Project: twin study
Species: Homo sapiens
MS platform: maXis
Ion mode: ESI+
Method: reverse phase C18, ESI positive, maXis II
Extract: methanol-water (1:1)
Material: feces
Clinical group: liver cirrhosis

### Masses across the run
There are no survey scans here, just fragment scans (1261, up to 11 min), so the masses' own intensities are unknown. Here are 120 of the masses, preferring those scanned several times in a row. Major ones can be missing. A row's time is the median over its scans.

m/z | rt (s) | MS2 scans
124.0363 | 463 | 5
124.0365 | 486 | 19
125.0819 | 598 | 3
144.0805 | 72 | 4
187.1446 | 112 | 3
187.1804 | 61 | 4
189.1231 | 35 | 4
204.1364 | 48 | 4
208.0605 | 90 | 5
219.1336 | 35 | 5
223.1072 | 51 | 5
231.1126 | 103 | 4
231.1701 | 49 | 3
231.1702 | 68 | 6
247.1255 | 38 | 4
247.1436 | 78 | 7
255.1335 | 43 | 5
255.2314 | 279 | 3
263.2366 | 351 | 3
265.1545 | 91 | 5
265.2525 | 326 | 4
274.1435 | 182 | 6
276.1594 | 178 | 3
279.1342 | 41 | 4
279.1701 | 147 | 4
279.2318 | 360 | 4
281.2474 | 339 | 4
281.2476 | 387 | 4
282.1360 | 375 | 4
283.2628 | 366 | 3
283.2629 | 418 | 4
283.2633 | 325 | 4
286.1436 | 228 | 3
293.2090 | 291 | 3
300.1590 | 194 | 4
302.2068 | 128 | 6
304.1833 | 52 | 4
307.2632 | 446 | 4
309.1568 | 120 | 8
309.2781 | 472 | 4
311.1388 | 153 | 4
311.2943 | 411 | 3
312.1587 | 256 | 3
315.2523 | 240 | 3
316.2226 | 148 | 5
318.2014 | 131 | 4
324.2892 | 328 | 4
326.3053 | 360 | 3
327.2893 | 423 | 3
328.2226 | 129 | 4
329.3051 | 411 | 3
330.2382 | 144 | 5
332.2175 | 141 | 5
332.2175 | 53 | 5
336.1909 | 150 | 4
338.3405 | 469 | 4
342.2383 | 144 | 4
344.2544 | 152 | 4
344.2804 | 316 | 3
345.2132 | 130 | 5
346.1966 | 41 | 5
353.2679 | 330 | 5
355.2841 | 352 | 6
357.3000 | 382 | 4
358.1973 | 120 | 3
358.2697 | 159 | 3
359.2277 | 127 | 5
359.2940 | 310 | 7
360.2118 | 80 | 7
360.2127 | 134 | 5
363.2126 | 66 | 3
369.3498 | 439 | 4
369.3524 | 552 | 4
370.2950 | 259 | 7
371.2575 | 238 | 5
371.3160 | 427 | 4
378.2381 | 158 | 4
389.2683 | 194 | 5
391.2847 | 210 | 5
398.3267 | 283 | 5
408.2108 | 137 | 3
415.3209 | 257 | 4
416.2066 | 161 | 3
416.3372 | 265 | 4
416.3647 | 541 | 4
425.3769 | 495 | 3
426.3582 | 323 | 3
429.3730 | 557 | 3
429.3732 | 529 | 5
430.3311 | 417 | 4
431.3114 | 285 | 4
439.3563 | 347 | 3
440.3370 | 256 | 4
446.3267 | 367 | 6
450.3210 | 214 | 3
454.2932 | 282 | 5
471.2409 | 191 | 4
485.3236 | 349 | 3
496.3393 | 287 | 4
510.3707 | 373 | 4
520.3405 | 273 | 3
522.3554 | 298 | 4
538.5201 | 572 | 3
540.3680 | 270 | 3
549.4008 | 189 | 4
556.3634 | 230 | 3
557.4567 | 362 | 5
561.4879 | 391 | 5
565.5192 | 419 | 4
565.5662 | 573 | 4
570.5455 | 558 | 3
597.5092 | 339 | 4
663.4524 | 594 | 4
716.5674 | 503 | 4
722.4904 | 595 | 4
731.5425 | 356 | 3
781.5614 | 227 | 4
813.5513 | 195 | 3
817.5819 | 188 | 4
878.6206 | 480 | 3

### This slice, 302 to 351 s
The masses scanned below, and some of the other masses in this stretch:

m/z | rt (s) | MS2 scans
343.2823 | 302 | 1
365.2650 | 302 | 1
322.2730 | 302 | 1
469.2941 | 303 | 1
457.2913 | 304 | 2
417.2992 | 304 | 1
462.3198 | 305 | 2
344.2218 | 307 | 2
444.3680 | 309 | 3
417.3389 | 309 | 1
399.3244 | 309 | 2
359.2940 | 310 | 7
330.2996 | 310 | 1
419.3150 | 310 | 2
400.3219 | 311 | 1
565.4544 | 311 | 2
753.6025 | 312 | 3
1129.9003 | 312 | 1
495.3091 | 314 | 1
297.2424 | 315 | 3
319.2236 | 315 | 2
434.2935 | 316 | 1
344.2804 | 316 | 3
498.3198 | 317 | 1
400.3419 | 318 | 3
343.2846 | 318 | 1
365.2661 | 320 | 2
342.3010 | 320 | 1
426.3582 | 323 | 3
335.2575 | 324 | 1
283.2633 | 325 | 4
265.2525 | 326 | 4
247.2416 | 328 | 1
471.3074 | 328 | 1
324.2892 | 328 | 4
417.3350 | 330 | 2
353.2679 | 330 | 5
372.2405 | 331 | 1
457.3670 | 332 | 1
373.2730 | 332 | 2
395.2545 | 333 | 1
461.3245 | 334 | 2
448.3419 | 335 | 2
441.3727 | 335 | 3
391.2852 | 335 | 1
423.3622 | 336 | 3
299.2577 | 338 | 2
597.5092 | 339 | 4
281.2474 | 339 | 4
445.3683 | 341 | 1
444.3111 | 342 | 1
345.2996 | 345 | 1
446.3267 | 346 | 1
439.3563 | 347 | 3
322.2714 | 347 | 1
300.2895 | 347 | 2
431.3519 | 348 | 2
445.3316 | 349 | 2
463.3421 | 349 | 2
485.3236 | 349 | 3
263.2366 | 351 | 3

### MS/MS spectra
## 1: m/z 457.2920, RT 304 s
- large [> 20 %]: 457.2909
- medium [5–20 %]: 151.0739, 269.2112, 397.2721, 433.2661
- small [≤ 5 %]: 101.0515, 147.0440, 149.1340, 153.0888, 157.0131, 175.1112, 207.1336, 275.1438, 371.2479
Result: Small ions: 157.0131 C6H5O5+. No confident formula. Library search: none.

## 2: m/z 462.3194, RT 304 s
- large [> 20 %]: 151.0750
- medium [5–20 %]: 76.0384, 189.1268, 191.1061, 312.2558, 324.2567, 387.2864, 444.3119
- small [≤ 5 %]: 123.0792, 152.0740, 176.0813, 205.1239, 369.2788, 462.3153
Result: Composition C27H44NO5+; not identified further. Confidence 1.00.
Annotated peaks: 462.3153 = C27H44NO5+ precursor | 444.3119 = C27H42NO4+ (loss of H2O) | 387.2864 = C25H39O3+ (loss of C2H5NO2) | 369.2788 = C25H37O2+ (loss of C2H7NO3) | 191.1061 = C12H15O2+ | 189.1268 = C13H17O+ | 151.0750 = C9H11O2+ | 123.0792 = C8H11O+ | 76.0384 = C2H6NO2+

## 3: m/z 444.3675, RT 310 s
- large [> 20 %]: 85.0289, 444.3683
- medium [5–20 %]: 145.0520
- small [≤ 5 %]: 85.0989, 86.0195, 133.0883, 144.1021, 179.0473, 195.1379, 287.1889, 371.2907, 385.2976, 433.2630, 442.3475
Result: Fragments are those of a acylcarnitine. Mass fits CAR 18:0;O, C25H49NO5, as [M+H]+.
Annotated peaks: 444.3683 = C25H50NO5+ precursor | 195.1379 = C12H19O2+ | 144.1021 = C7H14NO2+ | 85.0289 = C4H5O2+

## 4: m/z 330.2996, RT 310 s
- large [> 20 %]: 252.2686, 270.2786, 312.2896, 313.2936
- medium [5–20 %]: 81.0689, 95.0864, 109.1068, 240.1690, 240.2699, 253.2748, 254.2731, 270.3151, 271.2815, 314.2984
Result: A weak lead: Cer 19:0;O2, C19H39NO3, [M+H]+. Confidence 0.64.
Annotated peaks: 312.2896 = C19H38NO2+ (loss of H2O) | 270.2786 = C17H36NO+ (loss of C2H4O2) | 252.2686 = C17H34N+ (loss of C2H6O3) | 81.0689 = C6H9+

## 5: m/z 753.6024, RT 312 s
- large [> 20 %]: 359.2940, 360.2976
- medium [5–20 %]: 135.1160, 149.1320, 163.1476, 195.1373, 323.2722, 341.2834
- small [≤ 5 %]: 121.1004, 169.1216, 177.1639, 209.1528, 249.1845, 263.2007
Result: Composition C48H81O6+; not identified further. Confidence 1.00. Class: Steroids and steroid derivatives.
Annotated peaks: 359.2940 = C24H39O2+ | 341.2834 = C24H37O+ | 323.2722 = C24H35+ | 249.1845 = C16H25O2+ | 195.1373 = C12H19O2+ | 177.1639 = C13H21+ | 163.1476 = C12H19+ | 149.1320 = C11H17+ | 135.1160 = C10H15+

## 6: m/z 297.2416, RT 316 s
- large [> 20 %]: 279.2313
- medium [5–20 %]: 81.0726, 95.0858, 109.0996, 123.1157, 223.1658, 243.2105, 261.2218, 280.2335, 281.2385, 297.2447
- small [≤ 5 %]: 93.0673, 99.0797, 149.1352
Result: Ion C18H33O3+, likely [M+H]+ of C18H32O3; structure open. Confidence 0.91. Class: Fatty Acyls.
Annotated peaks: 297.2447 = C18H33O3+ precursor | 279.2313 = C18H31O2+ (loss of H2O) | 261.2218 = C18H29O+ (loss of 2 H2O) | 243.2105 = C18H27+ (loss of 3 H2O) | 123.1157 = C9H15+ | 99.0797 = C6H11O+ | 95.0858 = C7H11+

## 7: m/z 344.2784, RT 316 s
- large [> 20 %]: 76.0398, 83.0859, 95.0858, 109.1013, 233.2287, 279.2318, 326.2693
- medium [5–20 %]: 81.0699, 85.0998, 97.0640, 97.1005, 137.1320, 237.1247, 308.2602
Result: Composition C19H38NO4+; not identified further. Confidence 1.00.
Annotated peaks: 326.2693 = C19H36NO3+ (loss of H2O) | 279.2318 = C18H31O2+ | 137.1320 = C10H17+ | 109.1013 = C8H13+ | 97.1005 = C7H13+ | 97.0640 = C6H9O+ | 95.0858 = C7H11+ | 83.0859 = C6H11+ | 81.0699 = C6H9+ | 76.0398 = C2H6NO2+

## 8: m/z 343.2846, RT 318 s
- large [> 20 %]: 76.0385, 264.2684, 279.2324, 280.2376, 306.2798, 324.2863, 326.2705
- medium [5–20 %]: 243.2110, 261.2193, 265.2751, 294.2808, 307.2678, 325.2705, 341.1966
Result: Ion formula probably C20H39O4+.

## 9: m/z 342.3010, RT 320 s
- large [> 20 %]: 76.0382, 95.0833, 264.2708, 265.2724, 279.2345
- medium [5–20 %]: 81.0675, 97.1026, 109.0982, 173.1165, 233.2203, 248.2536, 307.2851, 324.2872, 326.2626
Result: Ion formula probably C20H40NO3+.

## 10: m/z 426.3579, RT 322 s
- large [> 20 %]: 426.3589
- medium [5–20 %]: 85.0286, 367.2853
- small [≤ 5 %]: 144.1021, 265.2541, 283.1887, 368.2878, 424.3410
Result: acylcarnitine; CAR 18:1; C25H47NO4; [M+H]+.
Annotated peaks: 426.3589 = C25H48NO4+ precursor | 283.1887 = C16H27O4+ | 144.1021 = C7H14NO2+ | 85.0286 = C4H5O2+

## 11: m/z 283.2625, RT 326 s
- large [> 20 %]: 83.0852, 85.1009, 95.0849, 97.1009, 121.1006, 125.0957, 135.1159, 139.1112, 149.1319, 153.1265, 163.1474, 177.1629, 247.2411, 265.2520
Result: Composition C18H35O2+; not identified further. Confidence 1.00.
Annotated peaks: 265.2520 = C18H33O+ (loss of H2O) | 247.2411 = C18H31+ (loss of 2 H2O) | 153.1265 = C10H17O+ | 149.1319 = C11H17+ | 139.1112 = C9H15O+ | 135.1159 = C10H15+ | 125.0957 = C8H13O+ | 121.1006 = C9H13+ | 97.1009 = C7H13+ | 95.0849 = C7H11+ | 85.1009 = C6H13+ | 83.0852 = C6H11+

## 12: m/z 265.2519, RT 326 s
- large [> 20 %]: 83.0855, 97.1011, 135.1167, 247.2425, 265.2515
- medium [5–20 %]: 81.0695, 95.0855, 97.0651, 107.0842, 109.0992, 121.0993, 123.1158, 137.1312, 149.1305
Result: Composition C18H33O+; not identified further. Confidence 1.00. Class: Fatty Acyls.
Annotated peaks: 265.2515 = C18H33O+ precursor | 247.2425 = C18H31+ (loss of H2O) | 137.1312 = C10H17+ | 135.1167 = C10H15+ | 123.1158 = C9H15+ | 97.1011 = C7H13+ | 97.0651 = C6H9O+ | 95.0855 = C7H11+ | 83.0855 = C6H11+ | 81.0695 = C6H9+

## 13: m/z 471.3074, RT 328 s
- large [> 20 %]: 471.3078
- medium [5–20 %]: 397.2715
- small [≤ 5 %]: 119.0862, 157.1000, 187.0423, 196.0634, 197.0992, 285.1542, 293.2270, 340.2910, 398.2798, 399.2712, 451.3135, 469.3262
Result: Ion formula probably C27H44NaO5+.

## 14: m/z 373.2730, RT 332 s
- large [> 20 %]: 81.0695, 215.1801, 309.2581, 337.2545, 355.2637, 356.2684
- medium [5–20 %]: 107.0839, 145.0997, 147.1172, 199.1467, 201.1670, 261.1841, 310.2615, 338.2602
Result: Composition C24H37O3+; not identified further. Confidence 1.00. Class: Steroids and steroid derivatives. Possibly formed in the source.
Annotated peaks: 355.2637 = C24H35O2+ (loss of H2O) | 338.2602 = C24H34O+• | 309.2581 = C23H33+ (loss of CH2O2 + H2O) | 261.1841 = C17H25O2+ | 199.1467 = C15H19+ | 147.1172 = C11H15+ | 81.0695 = C6H9+

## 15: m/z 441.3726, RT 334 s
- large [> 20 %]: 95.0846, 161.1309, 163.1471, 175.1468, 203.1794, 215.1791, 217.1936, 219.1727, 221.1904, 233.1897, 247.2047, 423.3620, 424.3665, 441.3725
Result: Level 3: C30H48O2 | [M+H]+ | Soyaspongenol C or isomer | C1CC2(C)C=CC(C)(C)CC2C2=CCC3C4(C)CCC(O)C(C)(CO)C4CCC3(C)C12C.
Annotated peaks: 441.3725 = C30H49O2+ precursor | 423.3620 = C30H47O+ (loss of H2O) | 247.2047 = C17H27O+ | 233.1897 = C16H25O+ | 221.1904 = C15H25O+ | 219.1727 = C15H23O+ | 217.1936 = C16H25+ | 215.1791 = C16H23+ | 203.1794 = C15H23+ | 175.1468 = C13H19+ | 163.1471 = C12H19+ | 95.0846 = C7H11+

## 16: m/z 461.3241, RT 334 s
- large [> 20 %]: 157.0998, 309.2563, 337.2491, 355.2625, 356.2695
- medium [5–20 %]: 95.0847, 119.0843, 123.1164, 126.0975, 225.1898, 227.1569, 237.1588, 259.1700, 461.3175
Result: Composition C28H45O5+; not identified further. Confidence 0.91.
Annotated peaks: 356.2695 = C24H36O2+• | 355.2625 = C24H35O2+ | 309.2563 = C23H33+ | 157.0998 = C12H13+ | 123.1164 = C9H15+ | 119.0843 = C9H11+ | 95.0847 = C7H11+

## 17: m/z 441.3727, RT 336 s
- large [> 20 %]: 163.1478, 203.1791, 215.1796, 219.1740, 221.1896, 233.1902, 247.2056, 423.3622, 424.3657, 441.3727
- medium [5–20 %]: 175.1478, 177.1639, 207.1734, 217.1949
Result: Composition C30H49O2+; not identified further. Confidence 1.00. Class: Prenol lipids.
Annotated peaks: 441.3727 = C30H49O2+ precursor | 423.3622 = C30H47O+ (loss of H2O) | 247.2056 = C17H27O+ | 233.1902 = C16H25O+ | 221.1896 = C15H25O+ | 219.1740 = C15H23O+ | 217.1949 = C16H25+ | 215.1796 = C16H23+ | 207.1734 = C14H23O+ | 203.1791 = C15H23+ | 177.1639 = C13H21+ | 175.1478 = C13H19+ | 163.1478 = C12H19+

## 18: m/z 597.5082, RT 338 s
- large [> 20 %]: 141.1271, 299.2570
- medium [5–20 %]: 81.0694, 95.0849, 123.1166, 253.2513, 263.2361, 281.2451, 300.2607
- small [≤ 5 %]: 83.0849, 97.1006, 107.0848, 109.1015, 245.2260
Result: Composition C36H69O6+; not identified further. Confidence 1.00. Class: Fatty Acyls.
Annotated peaks: 299.2570 = C18H35O3+ | 281.2451 = C18H33O2+ | 263.2361 = C18H31O+ | 253.2513 = C17H33O+ | 141.1271 = C9H17O+ | 123.1166 = C9H15+ | 109.1015 = C8H13+ | 95.0849 = C7H11+ | 83.0849 = C6H11+ | 81.0694 = C6H9+

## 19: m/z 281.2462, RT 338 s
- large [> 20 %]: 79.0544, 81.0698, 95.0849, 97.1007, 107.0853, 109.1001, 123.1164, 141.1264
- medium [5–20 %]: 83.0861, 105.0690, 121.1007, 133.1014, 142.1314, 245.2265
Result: Composition C18H33O2+; not identified further. Possibly formed in the source. Confidence 1.00.
Annotated peaks: 245.2265 = C18H29+ (loss of 2 H2O) | 141.1264 = C9H17O+ | 133.1014 = C10H13+ | 123.1164 = C9H15+ | 121.1007 = C9H13+ | 109.1001 = C8H13+ | 107.0853 = C8H11+ | 105.0690 = C8H9+ | 97.1007 = C7H13+ | 95.0849 = C7H11+ | 83.0861 = C6H11+ | 81.0698 = C6H9+ | 79.0544 = C6H7+

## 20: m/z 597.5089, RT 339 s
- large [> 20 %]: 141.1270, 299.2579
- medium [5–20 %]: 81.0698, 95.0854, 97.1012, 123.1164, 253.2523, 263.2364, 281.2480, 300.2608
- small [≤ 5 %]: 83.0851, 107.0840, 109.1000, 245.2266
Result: Composition C36H69O6+; not identified further. Confidence 1.00. Class: Fatty Acyls.
Annotated peaks: 299.2579 = C18H35O3+ | 281.2480 = C18H33O2+ | 263.2364 = C18H31O+ | 253.2523 = C17H33O+ | 245.2266 = C18H29+ | 141.1270 = C9H17O+ | 123.1164 = C9H15+ | 97.1012 = C7H13+ | 95.0854 = C7H11+ | 83.0851 = C6H11+ | 81.0698 = C6H9+

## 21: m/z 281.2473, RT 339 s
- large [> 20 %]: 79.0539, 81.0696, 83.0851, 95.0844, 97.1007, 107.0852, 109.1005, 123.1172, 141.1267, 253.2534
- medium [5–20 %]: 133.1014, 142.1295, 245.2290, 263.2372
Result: Composition C18H33O2+; not identified further. Possibly formed in the source. Confidence 1.00.
Annotated peaks: 263.2372 = C18H31O+ (loss of H2O) | 141.1267 = C9H17O+ | 133.1014 = C10H13+ | 123.1172 = C9H15+ | 109.1005 = C8H13+ | 107.0852 = C8H11+ | 97.1007 = C7H13+ | 95.0844 = C7H11+ | 83.0851 = C6H11+ | 81.0696 = C6H9+ | 79.0539 = C6H7+

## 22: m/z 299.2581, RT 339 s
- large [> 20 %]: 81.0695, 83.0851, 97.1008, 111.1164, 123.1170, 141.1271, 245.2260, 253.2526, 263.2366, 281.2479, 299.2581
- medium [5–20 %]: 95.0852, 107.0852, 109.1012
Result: Composition C18H35O3+; not identified further. Confidence 1.00. Class: Fatty Acyls.
Annotated peaks: 299.2581 = C18H35O3+ precursor | 281.2479 = C18H33O2+ (loss of H2O) | 263.2366 = C18H31O+ (loss of 2 H2O) | 253.2526 = C17H33O+ (loss of CH2O2) | 245.2260 = C18H29+ (loss of 3 H2O) | 141.1271 = C9H17O+ | 123.1170 = C9H15+ | 111.1164 = C8H15+ | 109.1012 = C8H13+ | 107.0852 = C8H11+ | 97.1008 = C7H13+ | 95.0852 = C7H11+ | 83.0851 = C6H11+ | 81.0695 = C6H9+

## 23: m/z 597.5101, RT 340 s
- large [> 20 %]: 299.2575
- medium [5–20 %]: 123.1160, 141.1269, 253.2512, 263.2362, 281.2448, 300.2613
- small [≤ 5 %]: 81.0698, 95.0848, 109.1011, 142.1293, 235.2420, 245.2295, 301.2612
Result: Composition C36H69O6+; not identified further. Confidence 1.00. Class: Fatty Acyls.
Annotated peaks: 299.2575 = C18H35O3+ | 263.2362 = C18H31O+ | 253.2512 = C17H33O+ | 141.1269 = C9H17O+ | 123.1160 = C9H15+ | 81.0698 = C6H9+

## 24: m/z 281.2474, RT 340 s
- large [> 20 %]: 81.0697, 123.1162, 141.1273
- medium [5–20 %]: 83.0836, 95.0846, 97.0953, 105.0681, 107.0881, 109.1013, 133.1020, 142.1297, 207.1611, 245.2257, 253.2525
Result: Composition C18H33O2+; not identified further. Possibly formed in the source. Confidence 1.00.
Annotated peaks: 253.2525 = C17H33O+ (loss of CO) | 245.2257 = C18H29+ (loss of 2 H2O) | 141.1273 = C9H17O+ | 123.1162 = C9H15+ | 109.1013 = C8H13+ | 95.0846 = C7H11+ | 81.0697 = C6H9+

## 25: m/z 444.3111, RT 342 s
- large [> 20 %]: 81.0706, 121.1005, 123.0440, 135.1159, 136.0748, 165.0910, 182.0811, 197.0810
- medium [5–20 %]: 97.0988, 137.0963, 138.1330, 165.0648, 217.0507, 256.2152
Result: Probably FA 18:2 amide of tyrosine, C27H41NO4, as [M+H]+. Confidence 0.72.
Annotated peaks: 197.0810 = C10H13O4+ | 182.0811 = C9H12NO3+ | 165.0910 = C10H13O2+ | 137.0963 = C9H13O+ | 136.0748 = C8H10NO+ | 135.1159 = C10H15+ | 123.0440 = C7H7O2+ | 121.1005 = C9H13+ | 81.0706 = C6H9+

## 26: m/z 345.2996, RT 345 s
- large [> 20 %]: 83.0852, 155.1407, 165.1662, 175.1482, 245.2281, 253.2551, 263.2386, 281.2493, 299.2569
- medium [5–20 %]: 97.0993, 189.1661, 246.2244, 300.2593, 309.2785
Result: Composition C20H41O4+; not identified further.

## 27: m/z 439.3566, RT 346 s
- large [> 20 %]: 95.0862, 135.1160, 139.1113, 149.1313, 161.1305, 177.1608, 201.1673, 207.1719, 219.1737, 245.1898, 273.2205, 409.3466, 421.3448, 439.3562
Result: Composition C30H47O2+; not identified further. Confidence 1.00.
Annotated peaks: 439.3562 = C30H47O2+ precursor | 421.3448 = C30H45O+ (loss of H2O) | 409.3466 = C29H45O+ (loss of CH2O) | 273.2205 = C19H29O+ | 245.1898 = C17H25O+ | 219.1737 = C15H23O+ | 149.1313 = C11H17+ | 139.1113 = C9H15O+ | 135.1160 = C10H15+ | 95.0862 = C7H11+

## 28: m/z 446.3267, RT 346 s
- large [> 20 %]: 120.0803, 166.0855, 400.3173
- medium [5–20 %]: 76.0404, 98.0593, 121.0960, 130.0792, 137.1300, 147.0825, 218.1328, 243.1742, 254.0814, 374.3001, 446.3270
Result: Composition C27H44NO4+; not identified further. Confidence 0.98.
Annotated peaks: 446.3270 = C27H44NO4+ precursor | 243.1742 = C17H23O+ | 166.0855 = C9H12NO2+ | 120.0803 = C8H10N+ | 98.0593 = C5H8NO+

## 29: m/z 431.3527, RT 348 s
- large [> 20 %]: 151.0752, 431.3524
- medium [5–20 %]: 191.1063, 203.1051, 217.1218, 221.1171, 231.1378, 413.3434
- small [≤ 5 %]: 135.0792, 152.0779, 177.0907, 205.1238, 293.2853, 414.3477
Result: Composition C28H47O3+; not identified further. Confidence 1.00. Class: Prenol lipids.
Annotated peaks: 431.3524 = C28H47O3+ precursor | 231.1378 = C15H19O2+ | 221.1171 = C13H17O3+ | 217.1218 = C14H17O2+ | 203.1051 = C13H15O2+ | 191.1063 = C12H15O2+ | 177.0907 = C11H13O2+ | 151.0752 = C9H11O2+ | 135.0792 = C9H11O+

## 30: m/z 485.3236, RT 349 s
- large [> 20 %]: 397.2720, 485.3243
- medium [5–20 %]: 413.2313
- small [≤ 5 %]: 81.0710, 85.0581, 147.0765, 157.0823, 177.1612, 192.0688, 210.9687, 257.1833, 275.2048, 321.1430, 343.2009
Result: Composition C28H46NaO5+; not identified further. This ion alone may not settle the call. Confidence 0.92.
Annotated peaks: 485.3243 = C28H46NaO5+ precursor | 157.0823 = C6H14NaO3+

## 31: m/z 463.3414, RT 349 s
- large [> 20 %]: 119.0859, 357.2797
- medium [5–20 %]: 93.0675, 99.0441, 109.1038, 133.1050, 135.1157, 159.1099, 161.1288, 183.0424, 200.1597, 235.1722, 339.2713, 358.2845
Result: Ion C28H47O5+, likely [M+H]+ of C28H46O5; structure open. Confidence 0.74. Class: Steroids and steroid derivatives.
Annotated peaks: 357.2797 = C24H37O2+ | 135.1157 = C10H15+ | 119.0859 = C9H11+ | 99.0441 = C5H7O2+
Structure candidates for C28H46O5 [M+H]+, most likely first: CC(C)C(=O)OC1CCC2(C)C(CCC3C2CC(O)C2(C)C(C(C)CCC(=O)O)CCC32)C1: 0.34 | not listed: 0.66

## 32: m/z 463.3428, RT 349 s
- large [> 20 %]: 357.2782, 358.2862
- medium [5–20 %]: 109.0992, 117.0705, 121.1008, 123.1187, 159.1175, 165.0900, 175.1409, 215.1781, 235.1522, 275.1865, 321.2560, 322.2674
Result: Composition C28H47O5+; not identified further. Confidence 0.93. Class: Steroids and steroid derivatives.
Annotated peaks: 358.2862 = C24H38O2+• | 357.2782 = C24H37O2+ | 235.1522 = C11H23O5+ | 215.1781 = C16H23+ | 165.0900 = C10H13O2+ | 121.1008 = C9H13+

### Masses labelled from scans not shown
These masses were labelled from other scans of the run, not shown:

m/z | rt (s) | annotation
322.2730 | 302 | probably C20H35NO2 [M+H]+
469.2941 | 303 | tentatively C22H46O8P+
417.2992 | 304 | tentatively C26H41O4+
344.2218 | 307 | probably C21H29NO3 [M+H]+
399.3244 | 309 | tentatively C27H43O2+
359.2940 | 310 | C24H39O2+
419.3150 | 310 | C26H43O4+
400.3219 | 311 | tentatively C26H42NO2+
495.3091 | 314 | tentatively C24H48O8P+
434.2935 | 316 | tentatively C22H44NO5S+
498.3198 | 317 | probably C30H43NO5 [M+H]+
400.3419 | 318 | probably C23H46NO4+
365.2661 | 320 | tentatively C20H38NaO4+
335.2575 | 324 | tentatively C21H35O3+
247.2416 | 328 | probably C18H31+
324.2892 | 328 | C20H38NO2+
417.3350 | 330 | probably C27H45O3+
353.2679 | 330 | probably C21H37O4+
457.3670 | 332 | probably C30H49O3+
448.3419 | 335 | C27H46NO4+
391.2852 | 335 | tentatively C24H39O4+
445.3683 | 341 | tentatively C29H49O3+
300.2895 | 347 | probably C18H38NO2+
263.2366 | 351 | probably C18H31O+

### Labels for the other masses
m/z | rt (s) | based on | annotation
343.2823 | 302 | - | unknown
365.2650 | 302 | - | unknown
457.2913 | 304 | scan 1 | unknown
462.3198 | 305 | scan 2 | C27H44NO5+
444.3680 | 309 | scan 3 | CAR 18:0;O, C25H49NO5 [M+H]+
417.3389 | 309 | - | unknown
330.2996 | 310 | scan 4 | tentatively Cer 19:0;O2, C19H39NO3 [M+H]+
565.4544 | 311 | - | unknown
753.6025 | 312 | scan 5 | C48H81O6+
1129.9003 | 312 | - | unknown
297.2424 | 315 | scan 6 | probably C18H32O3 [M+H]+
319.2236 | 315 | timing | probably [M+Na]+ of the molecule that gives 297.2424 (C18H32O3)
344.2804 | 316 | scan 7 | C19H38NO4+
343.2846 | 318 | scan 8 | tentatively C20H39O4+
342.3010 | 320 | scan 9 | tentatively C20H40NO3+
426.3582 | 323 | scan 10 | CAR 18:1, C25H47NO4 [M+H]+
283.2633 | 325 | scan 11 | C18H35O2+
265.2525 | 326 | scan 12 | C18H33O+
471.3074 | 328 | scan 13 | tentatively C27H44NaO5+
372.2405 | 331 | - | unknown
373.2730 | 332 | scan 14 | C24H37O3+
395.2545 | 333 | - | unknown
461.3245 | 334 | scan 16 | C28H45O5+
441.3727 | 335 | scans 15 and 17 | tentatively Soyaspongenol C or an isomer, C30H48O2 [M+H]+
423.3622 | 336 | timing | probably [M+H-H2O]+ of the molecule that gives 441.3727 (tentatively Soyaspongenol C or an isomer)
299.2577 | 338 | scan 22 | C18H35O3+
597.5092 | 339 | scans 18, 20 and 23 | C36H69O6+
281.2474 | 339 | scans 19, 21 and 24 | C18H33O2+
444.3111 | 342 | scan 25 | likely FA 18:2 amide of tyrosine, C27H41NO4 [M+H]+
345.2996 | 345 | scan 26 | probably C20H41O4+
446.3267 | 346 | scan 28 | C27H44NO4+
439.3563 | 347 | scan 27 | C30H47O2+
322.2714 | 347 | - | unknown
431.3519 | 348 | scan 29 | C28H47O3+
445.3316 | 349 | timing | probably [M+H-H2O]+ of the molecule that gives 463.3421 (C28H46O5)
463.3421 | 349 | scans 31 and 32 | probably C28H46O5 [M+H]+
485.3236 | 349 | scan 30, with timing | probably [M+Na]+ of the molecule that gives 463.3421 (C28H46O5)

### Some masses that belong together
- At 315 s, 2 masses probably come from one molecule, C18H32O3: 297.2424 [M+H]+ and 319.2236 [M+Na]+.
- At 335 s, 2 masses probably come from one molecule, tentatively Soyaspongenol C or an isomer (C30H48O2): 441.3727 [M+H]+ and 423.3622 [M+H-H2O]+.
- At 349 s, 3 masses probably come from one molecule, C28H46O5: 463.3421 [M+H]+, 485.3236 [M+Na]+ and 445.3316 [M+H-H2O]+.